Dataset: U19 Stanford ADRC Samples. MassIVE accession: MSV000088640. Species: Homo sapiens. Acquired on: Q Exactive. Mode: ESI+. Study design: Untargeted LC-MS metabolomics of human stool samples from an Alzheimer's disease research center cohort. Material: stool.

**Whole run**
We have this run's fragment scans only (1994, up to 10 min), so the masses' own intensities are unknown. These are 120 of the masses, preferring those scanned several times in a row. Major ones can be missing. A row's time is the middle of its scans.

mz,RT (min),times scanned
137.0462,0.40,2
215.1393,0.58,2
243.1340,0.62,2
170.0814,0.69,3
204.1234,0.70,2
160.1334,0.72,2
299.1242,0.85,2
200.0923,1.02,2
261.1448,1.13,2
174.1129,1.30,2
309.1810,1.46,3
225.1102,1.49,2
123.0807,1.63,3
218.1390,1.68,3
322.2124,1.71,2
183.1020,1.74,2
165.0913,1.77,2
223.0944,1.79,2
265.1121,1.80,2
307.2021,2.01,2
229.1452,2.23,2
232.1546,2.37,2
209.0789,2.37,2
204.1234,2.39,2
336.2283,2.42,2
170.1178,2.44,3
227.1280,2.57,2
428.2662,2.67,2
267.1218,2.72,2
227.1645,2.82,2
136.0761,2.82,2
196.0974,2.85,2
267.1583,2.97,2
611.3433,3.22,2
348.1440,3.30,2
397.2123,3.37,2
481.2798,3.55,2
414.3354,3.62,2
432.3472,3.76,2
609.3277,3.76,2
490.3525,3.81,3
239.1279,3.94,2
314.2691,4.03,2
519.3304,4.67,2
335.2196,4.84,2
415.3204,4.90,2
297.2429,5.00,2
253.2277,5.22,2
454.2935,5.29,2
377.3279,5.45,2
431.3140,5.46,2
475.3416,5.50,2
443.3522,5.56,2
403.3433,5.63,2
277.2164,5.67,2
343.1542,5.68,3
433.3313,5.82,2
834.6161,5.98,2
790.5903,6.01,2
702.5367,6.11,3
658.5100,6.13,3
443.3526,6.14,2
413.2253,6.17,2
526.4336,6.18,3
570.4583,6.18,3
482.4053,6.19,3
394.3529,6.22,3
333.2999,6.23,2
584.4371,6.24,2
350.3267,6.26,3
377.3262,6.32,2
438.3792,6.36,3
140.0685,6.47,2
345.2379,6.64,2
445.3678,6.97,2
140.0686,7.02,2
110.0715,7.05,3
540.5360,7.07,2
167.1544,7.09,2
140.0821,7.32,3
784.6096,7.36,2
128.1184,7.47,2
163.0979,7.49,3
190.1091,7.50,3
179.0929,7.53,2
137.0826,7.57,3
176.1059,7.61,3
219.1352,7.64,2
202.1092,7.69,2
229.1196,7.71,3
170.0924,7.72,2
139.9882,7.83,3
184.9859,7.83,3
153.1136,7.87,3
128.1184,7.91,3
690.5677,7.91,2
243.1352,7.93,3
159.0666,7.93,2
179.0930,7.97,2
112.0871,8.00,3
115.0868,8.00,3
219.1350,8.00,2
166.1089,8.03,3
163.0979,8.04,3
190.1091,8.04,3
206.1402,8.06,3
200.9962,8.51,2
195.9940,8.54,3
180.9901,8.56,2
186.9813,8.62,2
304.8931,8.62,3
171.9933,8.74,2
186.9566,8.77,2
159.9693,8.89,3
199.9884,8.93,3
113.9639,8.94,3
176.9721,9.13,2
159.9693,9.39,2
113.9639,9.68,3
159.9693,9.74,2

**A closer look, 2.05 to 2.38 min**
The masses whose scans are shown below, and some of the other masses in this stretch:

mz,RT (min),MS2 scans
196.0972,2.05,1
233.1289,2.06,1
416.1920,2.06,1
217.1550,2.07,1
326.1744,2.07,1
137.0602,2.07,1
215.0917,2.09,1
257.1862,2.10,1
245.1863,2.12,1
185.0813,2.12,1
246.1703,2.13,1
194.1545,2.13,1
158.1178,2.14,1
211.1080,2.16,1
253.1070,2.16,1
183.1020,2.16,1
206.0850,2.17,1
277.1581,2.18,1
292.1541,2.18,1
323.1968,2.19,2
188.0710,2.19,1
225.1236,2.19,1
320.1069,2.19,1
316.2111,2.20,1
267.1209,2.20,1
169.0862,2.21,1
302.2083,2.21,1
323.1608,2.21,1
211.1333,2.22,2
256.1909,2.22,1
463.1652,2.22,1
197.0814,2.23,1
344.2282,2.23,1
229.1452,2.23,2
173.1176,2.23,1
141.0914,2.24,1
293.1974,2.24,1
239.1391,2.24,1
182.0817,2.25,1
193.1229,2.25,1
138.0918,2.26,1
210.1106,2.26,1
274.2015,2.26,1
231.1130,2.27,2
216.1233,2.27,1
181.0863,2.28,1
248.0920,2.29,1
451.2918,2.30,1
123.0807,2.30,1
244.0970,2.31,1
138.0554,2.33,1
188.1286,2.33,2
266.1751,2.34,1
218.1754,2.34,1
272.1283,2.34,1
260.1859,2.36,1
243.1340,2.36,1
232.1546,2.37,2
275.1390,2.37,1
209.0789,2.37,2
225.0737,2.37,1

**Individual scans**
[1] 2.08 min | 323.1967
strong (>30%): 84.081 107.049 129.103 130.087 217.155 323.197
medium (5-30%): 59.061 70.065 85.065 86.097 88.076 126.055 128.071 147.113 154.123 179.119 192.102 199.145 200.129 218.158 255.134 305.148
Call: Likely formula C17H26N2O4 ([M+H]+, ion C17H27N2O4+). Estimated probability 0.88. Class: Carboxylic acids and derivatives.
Structure candidates for C17H26N2O4 [M+H]+, most likely first:
  CCCC(=O)NC(CCCCNCc1ccccc1O)C(=O)O (in silico) 0.20
  other 0.80
Assigned peaks:
  59.061: C2H7N2+
  70.065: C4H8N+
  84.081: C5H10N+
  85.065: C5H9O+
  86.097: C5H12N+
  88.076: C4H10NO+
  107.049: C7H7O+
  126.055: C6H8NO2+ loss of C11H19NO2
  128.071: C6H10NO2+ loss of C11H17NO2
  129.103: C6H13N2O+ loss of C11H14O3
  130.087: C6H12NO2+ loss of C11H15NO2
  147.113: C6H15N2O2+ loss of C11H12O2
  154.123: C9H16NO+ loss of C8H11NO3
  179.119: C10H15N2O+ loss of C7H12O3
  192.102: C11H14NO2+ loss of C6H13NO2
  199.145: C10H19N2O2+ loss of C7H8O2
  200.129: C10H18NO3+ loss of C7H9NO
  217.155: C10H21N2O3+ loss of C7H6O
  255.134: C12H19N2O4+ loss of C5H8
  323.197: C17H27N2O4+ (precursor)

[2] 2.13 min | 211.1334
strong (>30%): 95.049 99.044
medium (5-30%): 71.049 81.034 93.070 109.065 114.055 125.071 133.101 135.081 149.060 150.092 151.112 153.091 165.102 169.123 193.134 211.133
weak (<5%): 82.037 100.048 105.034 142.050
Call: Likely formula C12H18O3 ([M+H]+, ion C12H19O3+). Estimated probability 0.87.
Assigned peaks:
  71.049: C4H7O+ loss of C8H12O2
  81.034: C5H5O+ loss of C7H14O2
  93.070: C7H9+ loss of C5H10O3
  95.049: C6H7O+ loss of C6H12O2
  99.044: C5H7O2+ loss of C7H12O
  105.034: C7H5O+
  109.065: C7H9O+ loss of C5H10O2
  133.101: C10H13+ loss of C2H6O3
  135.081: C9H11O+ loss of C3H8O2
  149.060: C9H9O2+
  151.112: C10H15O+ loss of C2H4O2
  153.091: C9H13O2+ loss of C3H6O
  169.123: C10H17O2+ loss of C2H2O
  211.133: C12H19O3+ (precursor)

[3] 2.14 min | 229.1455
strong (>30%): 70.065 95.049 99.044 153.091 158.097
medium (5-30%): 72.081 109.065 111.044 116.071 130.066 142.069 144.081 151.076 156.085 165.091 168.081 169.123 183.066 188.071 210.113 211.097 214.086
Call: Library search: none. No confident formula. Fragments with one fitting formula: 169.123 C10H17O2+, 158.097 C11H12N+, 144.081 C10H10N+, 130.066 C9H8N+, 111.044 C6H7O2+, 109.065 C7H9O+, 99.044 C5H7O2+, 95.049 C6H7O+, 72.081 C4H10N+, 70.065 C4H8N+. Commonly read as 70.065 (proline immonium), though other structures fit.

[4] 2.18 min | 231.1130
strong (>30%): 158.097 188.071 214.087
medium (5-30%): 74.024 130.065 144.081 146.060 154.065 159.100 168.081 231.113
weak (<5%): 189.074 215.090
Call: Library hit: Tetrahydroharman-3-carboxylic acid; C13H14N2O2; [M+H]+; CC1NC(C(=O)O)Cc2c1[nH]c1ccccc21.
Assigned peaks:
  74.024: C2H4NO2+ loss of C11H11N
  130.065: C9H8N+ indolylmethyl (quinolinium)
  144.081: C10H10N+ loss of C3H5NO2
  146.060: C9H8NO+ loss of C4H7NO
  154.065: C11H8N+ loss of C2H7NO2
  158.097: C11H12N+ loss of C2H3NO2
  168.081: C12H10N+ loss of CH5NO2
  188.071: C11H10NO2+ loss of C2H5N
  214.087: C13H12NO2+ loss of NH3
  231.113: C13H15N2O2+ (precursor)

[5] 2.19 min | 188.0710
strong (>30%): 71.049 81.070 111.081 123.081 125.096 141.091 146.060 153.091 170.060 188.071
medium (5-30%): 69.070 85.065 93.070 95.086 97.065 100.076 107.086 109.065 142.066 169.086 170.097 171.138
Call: Best ion formula, uncertain: C11H10NO2+. Possibly formed in the source.

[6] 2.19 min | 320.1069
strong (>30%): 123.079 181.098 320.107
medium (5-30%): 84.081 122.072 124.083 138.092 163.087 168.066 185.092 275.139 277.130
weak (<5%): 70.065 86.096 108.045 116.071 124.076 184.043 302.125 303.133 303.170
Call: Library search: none. Tentative formulas, best first: C15H18N3O3S+ 0.82. Top candidate: [M+H]+ of C15H17N3O3S. Assuming C15H18N3O3S+: assigned ions: 185.092 C8H13N2O3+, 181.098 C9H13N2O2+, 168.066 C8H10NO3+, 163.087 C9H11N2O+, 138.092 C8H12NO+, 122.072 C6H8N3+, 108.045 C6H6NO+, 84.081 C5H10N+.

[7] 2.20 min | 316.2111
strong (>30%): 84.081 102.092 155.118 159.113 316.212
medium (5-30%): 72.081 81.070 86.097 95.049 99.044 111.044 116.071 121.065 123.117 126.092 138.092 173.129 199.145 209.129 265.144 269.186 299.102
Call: Likely formula C16H29NO5 ([M+H]+, ion C16H30NO5+). This scan alone may not settle the call. Estimated probability 0.72.
Structure candidates for C16H29NO5 [M+H]+, most likely first:
  COC(=O)CCC(=O)OCCN1C(C)(C)CC(O)CC1(C)C 0.11
  other 0.89
Assigned peaks:
  72.081: C4H10N+
  81.070: C6H9+
  84.081: C5H10N+
  86.097: C5H12N+
  95.049: C6H7O+
  99.044: C5H7O2+
  102.092: C5H12NO+
  111.044: C6H7O2+
  116.071: C5H10NO2+
  121.065: C8H9O+
  123.117: C9H15+ loss of C7H15NO5
  126.092: C7H12NO+ loss of C9H18O4
  138.092: C8H12NO+ loss of C8H18O4
  316.212: C16H30NO5+ (precursor)

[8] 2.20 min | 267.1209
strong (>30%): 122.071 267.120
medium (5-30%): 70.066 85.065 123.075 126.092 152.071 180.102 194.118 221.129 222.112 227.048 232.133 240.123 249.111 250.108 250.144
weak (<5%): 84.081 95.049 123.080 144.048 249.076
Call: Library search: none. No confident formula. Mass differences fit H2O to 249.111. Fragments with one fitting formula: 126.092 C7H12NO+, 122.071 C6H8N3+, 95.049 C6H7O+, 85.065 C5H9O+, 84.081 C5H10N+, 70.066 C4H8N+. Commonly read as 70.066 (proline immonium), though other structures fit.

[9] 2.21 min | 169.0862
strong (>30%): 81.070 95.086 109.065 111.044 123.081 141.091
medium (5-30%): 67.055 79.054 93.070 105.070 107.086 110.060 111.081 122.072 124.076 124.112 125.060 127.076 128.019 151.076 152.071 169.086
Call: Composition C9H13O3+; not identified further. Estimated probability 1.00.
Assigned peaks:
  67.055: C5H7+ loss of C4H6O3
  79.054: C6H7+ loss of C3H6O3
  81.070: C6H9+ loss of C3H4O3
  93.070: C7H9+ loss of C2H4O3
  95.086: C7H11+ loss of C2H2O3
  105.070: C8H9+ loss of CH2O2 + H2O
  107.086: C8H11+ loss of CH2O3
  109.065: C7H9O+ loss of C2H4O2
  111.044: C6H7O2+ loss of C3H6O
  111.081: C7H11O+ loss of C2H2O2
  123.081: C8H11O+ loss of CH2O2
  125.060: C7H9O2+ loss of C2H4O
  127.076: C7H11O2+ loss of C2H2O
  141.091: C8H13O2+ loss of CO
  151.076: C9H11O2+ loss of H2O
  169.086: C9H13O3+ (precursor)

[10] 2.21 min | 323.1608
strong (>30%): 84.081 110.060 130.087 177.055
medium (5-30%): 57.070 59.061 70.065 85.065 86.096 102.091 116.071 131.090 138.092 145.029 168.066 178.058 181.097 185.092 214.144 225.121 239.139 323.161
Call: Likely formula C16H22N2O5 ([M+H]+, ion C16H23N2O5+). Estimated probability 0.82.
Assigned peaks:
  57.070: C4H9+
  59.061: C2H7N2+
  70.065: C4H8N+
  84.081: C5H10N+
  85.065: C5H9O+
  86.096: C5H12N+
  102.091: C5H12NO+
  110.060: C6H8NO+
  116.071: C5H10NO2+
  130.087: C6H12NO2+ loss of C10H11NO3
  138.092: C8H12NO+ loss of C8H11NO4
  145.029: C9H5O2+ loss of C7H18N2O3
  168.066: C8H10NO3+ loss of C8H13NO2
  177.055: C10H9O3+ loss of C6H14N2O2
  181.097: C9H13N2O2+ loss of C7H10O3
  185.092: C8H13N2O3+ loss of C8H10O2
  214.144: C11H20NO3+ loss of C5H3NO2
  239.139: C12H19N2O3+ loss of C4H4O2
  323.161: C16H23N2O5+ (precursor)

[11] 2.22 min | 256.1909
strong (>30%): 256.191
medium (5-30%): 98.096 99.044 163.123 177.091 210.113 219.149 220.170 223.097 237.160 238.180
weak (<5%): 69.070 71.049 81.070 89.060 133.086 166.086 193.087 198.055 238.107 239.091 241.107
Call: Best ion formula, uncertain: C14H26NO3+.

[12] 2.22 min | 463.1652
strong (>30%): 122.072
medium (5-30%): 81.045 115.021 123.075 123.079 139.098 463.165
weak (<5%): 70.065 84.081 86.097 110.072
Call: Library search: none. Tentative formulas, best first: C21H27N4O6S+ 0.57; C24H24ClN6O2+ 0.10. Top candidate: [M+H]+ of C21H26N4O6S. Assuming C21H27N4O6S+: assigned ions: 139.098 C6H11N4+, 122.072 C6H8N3+, 115.021 C5H7OS+, 86.097 C5H12N+, 84.081 C5H10N+, 81.045 C4H5N2+, 70.065 C4H8N+.

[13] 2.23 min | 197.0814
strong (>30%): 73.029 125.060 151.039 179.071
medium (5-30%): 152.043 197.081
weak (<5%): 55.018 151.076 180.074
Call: Tentatively beta-Hydroxypropiovanillone, COc1cc(C(=O)CCO)ccc1O (C10H12O4, [M+H]+). Estimated probability 0.57. Class: Organooxygen compounds.
Structure candidates for C10H12O4 [M+H]+, most likely first:
  beta-Hydroxypropiovanillone, COc1cc(C(=O)CCO)ccc1O 0.57
  3-hydroxy-1-(3-hydroxy-4-methoxyphenyl)propan-1-one, COc1ccc(C(=O)CCO)cc1O 0.03
  other 0.40
Assigned peaks:
  73.029: C3H5O2+ loss of C7H8O2
  125.060: C7H9O2+ loss of C3H4O2
  151.039: C8H7O3+ loss of C2H6O
  151.076: C9H11O2+ loss of CH2O2
  179.071: C10H11O3+ loss of H2O
  197.081: C10H13O4+ (precursor)

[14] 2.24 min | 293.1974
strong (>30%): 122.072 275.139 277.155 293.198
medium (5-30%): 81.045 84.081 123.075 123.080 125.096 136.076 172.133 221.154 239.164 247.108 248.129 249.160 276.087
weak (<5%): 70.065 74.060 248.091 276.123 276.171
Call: Best ion formula, uncertain: C15H25N4O2+. Estimated probability 0.59.
Assigned peaks:
  70.065: C4H8N+
  74.060: C3H8NO+
  81.045: C4H5N2+
  84.081: C5H10N+
  122.072: C6H8N3+ loss of C9H17NO2
  125.096: C8H13O+ loss of C7H12N4O
  136.076: C8H10NO+ loss of C7H15N3O
  172.133: C9H18NO2+ loss of C6H7N3
  249.160: C14H21N2O2+ loss of CH4N2
  276.171: C15H22N3O2+ loss of NH3
  293.198: C15H25N4O2+ (precursor)

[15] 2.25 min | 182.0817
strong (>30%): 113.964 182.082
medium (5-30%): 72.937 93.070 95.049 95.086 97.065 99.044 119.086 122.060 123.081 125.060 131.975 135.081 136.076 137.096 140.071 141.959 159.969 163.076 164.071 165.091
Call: Best ion formula, uncertain: C9H12NO3+. Much of the strong signal is not assigned to this ion.

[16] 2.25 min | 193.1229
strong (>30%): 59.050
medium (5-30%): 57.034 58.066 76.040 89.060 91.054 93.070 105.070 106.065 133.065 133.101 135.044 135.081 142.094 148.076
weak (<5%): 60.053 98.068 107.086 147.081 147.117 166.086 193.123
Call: Composition C12H17O2+; not identified further. Estimated probability 1.00.
Structure candidates for C12H16O2 [M+H]+, most likely first:
  4-Methyl-2-(1-phenylethyl)-1,3-dioxolane, CC1COC(C(C)c2ccccc2)O1 0.18
  other 0.82
Assigned peaks:
  57.034: C3H5O+ loss of C9H12O
  59.050: C3H7O+ loss of C9H10O
  91.054: C7H7+ loss of C5H10O2
  93.070: C7H9+ loss of C5H8O2
  105.070: C8H9+ loss of C4H8O2
  133.065: C9H9O+ loss of C3H8O
  133.101: C10H13+ loss of C2H4O2
  135.044: C8H7O2+ loss of C4H10
  135.081: C9H11O+ loss of C3H6O
  147.081: C10H11O+ loss of C2H6O
  193.123: C12H17O2+ (precursor)

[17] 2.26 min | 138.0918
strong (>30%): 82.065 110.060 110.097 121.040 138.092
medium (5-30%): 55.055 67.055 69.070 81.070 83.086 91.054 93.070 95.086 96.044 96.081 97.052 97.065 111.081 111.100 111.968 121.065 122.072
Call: Best ion formula, uncertain: C8H12NO+. Estimated probability 0.85.
Assigned peaks:
  55.055: C4H7+ loss of C4H5NO
  67.055: C5H7+ loss of C3H5NO
  69.070: C5H9+ loss of C3H3NO
  81.070: C6H9+ loss of C2H3NO
  82.065: C5H8N+ loss of C3H4O
  83.086: C6H11+ loss of C2HNO
  91.054: C7H7+ loss of CH5NO
  93.070: C7H9+ loss of CH3NO
  95.086: C7H11+ loss of HNCO
  96.044: C5H6NO+ loss of C3H6
  96.081: C6H10N+ loss of C2H2O
  97.065: C6H9O+ loss of C2H3N
  110.060: C6H8NO+ loss of C2H4
  110.097: C7H12N+ loss of CO
  111.081: C7H11O+ loss of HCN
  121.065: C8H9O+ loss of NH3
  138.092: C8H12NO+ (precursor)

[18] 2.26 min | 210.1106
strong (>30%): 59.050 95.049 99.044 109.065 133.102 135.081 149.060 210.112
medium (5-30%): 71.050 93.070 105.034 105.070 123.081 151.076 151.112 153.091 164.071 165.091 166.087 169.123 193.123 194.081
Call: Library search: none. No confident formula. Fragments with one fitting formula: 105.070 C8H9+, 99.044 C5H7O2+, 93.070 C7H9+, 71.050 C4H7O+, 59.050 C3H7O+.

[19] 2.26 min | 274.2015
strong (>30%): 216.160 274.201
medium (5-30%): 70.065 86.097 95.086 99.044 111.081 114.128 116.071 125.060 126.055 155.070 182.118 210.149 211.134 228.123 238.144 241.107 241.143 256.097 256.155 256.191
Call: Best ion formula, uncertain: C14H28NO4+. Estimated probability 0.85.
Assigned peaks:
  70.065: C4H8N+
  86.097: C5H12N+ loss of C9H16O4
  95.086: C7H11+ loss of C7H17NO4
  99.044: C5H7O2+ loss of C9H21NO2
  111.081: C7H11O+ loss of C7H17NO3
  114.128: C7H16N+ loss of C7H12O4
  116.071: C5H10NO2+ loss of C9H18O2
  125.060: C7H9O2+
  126.055: C6H8NO2+
  210.149: C12H20NO2+
  211.134: C12H19O3+
  216.160: C11H22NO3+ loss of C3H6O
  256.191: C14H26NO3+ loss of H2O
  274.201: C14H28NO4+ (precursor)

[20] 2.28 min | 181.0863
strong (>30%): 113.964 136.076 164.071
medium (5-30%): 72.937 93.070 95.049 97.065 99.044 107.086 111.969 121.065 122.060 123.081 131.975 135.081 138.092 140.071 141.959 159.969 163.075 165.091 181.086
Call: Composition C10H13O3+; not identified further. Much of the strong signal is not assigned to this ion.

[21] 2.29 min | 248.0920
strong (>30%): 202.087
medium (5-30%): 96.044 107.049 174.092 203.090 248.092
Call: Best ion formula, uncertain: C13H14NO4+. Estimated probability 0.78.
Assigned peaks:
  96.044: C5H6NO+ loss of C8H8O3
  107.049: C7H7O+ loss of C6H7NO3
  174.092: C11H12NO+ loss of C2H2O3
  202.087: C12H12NO2+ loss of CH2O2
  248.092: C13H14NO4+ (precursor)

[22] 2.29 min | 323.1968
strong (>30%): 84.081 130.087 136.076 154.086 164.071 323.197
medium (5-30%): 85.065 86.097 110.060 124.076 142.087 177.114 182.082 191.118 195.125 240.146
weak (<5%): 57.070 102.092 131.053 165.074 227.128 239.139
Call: Best ion formula, uncertain: C17H27N2O4+. Estimated probability 0.57.
Assigned peaks:
  57.070: C4H9+
  84.081: C5H10N+
  85.065: C5H9O+
  86.097: C5H12N+
  102.092: C5H12NO+
  110.060: C6H8NO+
  124.076: C7H10NO+ loss of C10H17NO3
  130.087: C6H12NO2+ loss of C11H15NO2
  136.076: C8H10NO+ loss of C9H17NO3
  142.087: C7H12NO2+ loss of C10H15NO2
  154.086: C8H12NO2+ loss of C9H15NO2
  164.071: C9H10NO2+ loss of C8H17NO2
  182.082: C9H12NO3+ loss of C8H15NO
  191.118: C11H15N2O+ loss of C6H12O3
  227.128: C12H19O4+ loss of C5H8N2
  239.139: C12H19N2O3+ loss of C5H8O
  323.197: C17H27N2O4+ (precursor)

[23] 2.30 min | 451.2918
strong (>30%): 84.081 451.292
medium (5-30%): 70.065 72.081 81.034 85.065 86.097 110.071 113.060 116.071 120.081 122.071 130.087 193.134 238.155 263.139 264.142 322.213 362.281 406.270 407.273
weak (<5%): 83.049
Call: Best ion formula, uncertain: C23H39N4O5+. Estimated probability 0.83.
Assigned peaks:
  70.065: C4H8N+
  72.081: C4H10N+
  81.034: C5H5O+
  83.049: C5H7O+
  84.081: C5H10N+
  85.065: C5H9O+
  86.097: C5H12N+
  110.071: C5H8N3+
  113.060: C6H9O2+
  116.071: C5H10NO2+
  120.081: C8H10N+
  122.071: C6H8N3+
  130.087: C6H12NO2+
  193.134: C11H17N2O+
  238.155: C12H20N3O2+
  263.139: C14H19N2O3+ loss of C9H20N2O2
  322.213: C17H28N3O3+ loss of C6H11NO2
  362.281: C21H36N3O2+ loss of C2H3NO3
  406.270: C22H36N3O4+ loss of CH3NO
  451.292: C23H39N4O5+ (precursor)

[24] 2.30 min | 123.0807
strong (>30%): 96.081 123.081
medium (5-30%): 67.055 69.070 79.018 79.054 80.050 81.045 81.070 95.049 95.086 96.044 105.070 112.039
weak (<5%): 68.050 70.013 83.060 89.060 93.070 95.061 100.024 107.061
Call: Likely formula C8H10O ([M+H]+, ion C8H11O+). Estimated probability 0.97.
Assigned peaks:
  67.055: C5H7+ loss of C3H4O
  69.070: C5H9+ loss of C3H2O
  79.018: C5H3O+ loss of C3H8
  79.054: C6H7+ loss of C2H4O
  81.070: C6H9+ loss of C2H2O
  93.070: C7H9+ loss of CH2O
  95.049: C6H7O+ loss of C2H4
  95.086: C7H11+ loss of CO
  105.070: C8H9+ loss of H2O
  123.081: C8H11O+ (precursor)

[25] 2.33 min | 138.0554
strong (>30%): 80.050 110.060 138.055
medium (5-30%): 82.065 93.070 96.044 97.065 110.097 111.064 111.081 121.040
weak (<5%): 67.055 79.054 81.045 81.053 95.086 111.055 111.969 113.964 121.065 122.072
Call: Composition C7H8NO2+; not identified further. Estimated probability 0.96.
Assigned peaks:
  67.055: C5H7+ loss of C2HNO2
  80.050: C5H6N+ loss of C2H2O2
  82.065: C5H8N+ loss of C2O2
  96.044: C5H6NO+ loss of C2H2O
  110.060: C6H8NO+ loss of CO
  138.055: C7H8NO2+ (precursor)

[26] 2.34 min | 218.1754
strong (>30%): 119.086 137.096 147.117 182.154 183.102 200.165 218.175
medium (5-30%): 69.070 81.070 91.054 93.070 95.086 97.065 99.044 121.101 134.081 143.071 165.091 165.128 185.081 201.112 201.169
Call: Likely formula C11H23NO3 ([M+H]+, ion C11H24NO3+). Estimated probability 0.80.
Assigned peaks:
  69.070: C5H9+ loss of C6H15NO3
  81.070: C6H9+
  91.054: C7H7+
  93.070: C7H9+
  95.086: C7H11+
  97.065: C6H9O+
  99.044: C5H7O2+
  119.086: C9H11+
  121.101: C9H13+
  134.081: C5H12NO3+ loss of C6H12
  137.096: C9H13O+
  147.117: C11H15+
  165.128: C11H17O+ loss of 2 H2O + NH3
  182.154: C11H20NO+ loss of 2 H2O
  200.165: C11H22NO2+ loss of H2O
  218.175: C11H24NO3+ (precursor)

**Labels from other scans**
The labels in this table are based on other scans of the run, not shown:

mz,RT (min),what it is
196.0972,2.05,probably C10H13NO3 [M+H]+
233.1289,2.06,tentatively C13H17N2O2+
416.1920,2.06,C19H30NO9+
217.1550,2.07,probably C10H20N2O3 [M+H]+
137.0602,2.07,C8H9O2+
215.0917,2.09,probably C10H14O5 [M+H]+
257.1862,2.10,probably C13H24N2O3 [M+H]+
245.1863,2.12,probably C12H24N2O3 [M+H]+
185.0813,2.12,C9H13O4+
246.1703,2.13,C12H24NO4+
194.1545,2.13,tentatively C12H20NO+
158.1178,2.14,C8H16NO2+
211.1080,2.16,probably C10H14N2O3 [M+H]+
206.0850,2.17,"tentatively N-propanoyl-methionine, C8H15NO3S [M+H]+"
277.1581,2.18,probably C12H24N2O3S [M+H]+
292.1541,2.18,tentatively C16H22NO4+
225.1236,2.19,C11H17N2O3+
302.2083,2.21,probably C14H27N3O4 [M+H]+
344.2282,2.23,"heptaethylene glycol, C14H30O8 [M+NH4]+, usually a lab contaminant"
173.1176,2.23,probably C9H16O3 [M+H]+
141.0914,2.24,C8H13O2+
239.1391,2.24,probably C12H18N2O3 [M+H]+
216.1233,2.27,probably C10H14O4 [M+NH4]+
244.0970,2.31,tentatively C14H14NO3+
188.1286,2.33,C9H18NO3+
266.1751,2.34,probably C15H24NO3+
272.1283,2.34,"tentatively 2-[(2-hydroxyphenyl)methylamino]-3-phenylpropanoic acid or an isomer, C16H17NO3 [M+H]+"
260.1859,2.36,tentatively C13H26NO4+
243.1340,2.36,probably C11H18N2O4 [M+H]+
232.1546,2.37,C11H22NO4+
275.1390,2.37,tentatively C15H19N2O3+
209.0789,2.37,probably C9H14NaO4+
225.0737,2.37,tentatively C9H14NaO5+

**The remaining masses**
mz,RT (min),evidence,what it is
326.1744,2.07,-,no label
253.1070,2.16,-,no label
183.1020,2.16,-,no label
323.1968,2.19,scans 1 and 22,probably C17H26N2O4 [M+H]+
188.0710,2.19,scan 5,tentatively C11H10NO2+
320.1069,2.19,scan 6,no label
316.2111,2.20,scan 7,probably C16H29NO5 [M+H]+
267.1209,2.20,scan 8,no label
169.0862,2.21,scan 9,C9H13O3+
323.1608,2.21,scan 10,probably C16H22N2O5 [M+H]+
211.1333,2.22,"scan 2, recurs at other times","probably C12H18O3 [M+H]+ (perhaps background, or a peak's tail)"
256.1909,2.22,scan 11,tentatively C14H26NO3+
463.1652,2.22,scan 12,no label
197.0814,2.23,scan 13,"tentatively beta-Hydroxypropiovanillone, C10H12O4 [M+H]+"
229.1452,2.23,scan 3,no label
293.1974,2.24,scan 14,tentatively C15H25N4O2+
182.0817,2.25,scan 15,tentatively C9H12NO3+ (the spectrum may be mixed)
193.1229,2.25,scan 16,C12H17O2+
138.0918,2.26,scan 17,tentatively C8H12NO+
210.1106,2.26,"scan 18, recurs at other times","no label (perhaps background, or a peak's tail)"
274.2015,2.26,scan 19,tentatively C14H28NO4+
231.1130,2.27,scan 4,"putatively Tetrahydroharman-3-carboxylic acid, C13H14N2O2 [M+H]+"
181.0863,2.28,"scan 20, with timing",probably [M+H-H2O]+ of the molecule that gives 216.1233 (C10H14O4)
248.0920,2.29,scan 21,tentatively C13H14NO4+
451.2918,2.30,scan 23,tentatively C23H39N4O5+
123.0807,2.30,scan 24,probably C8H10O [M+H]+
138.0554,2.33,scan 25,C7H8NO2+
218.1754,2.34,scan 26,probably C11H23NO3 [M+H]+

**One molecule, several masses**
- At 2.27 min, 2 masses probably come from one molecule, C10H14O4: 216.1233 [M+NH4]+ and 181.0863 [M+H-H2O]+.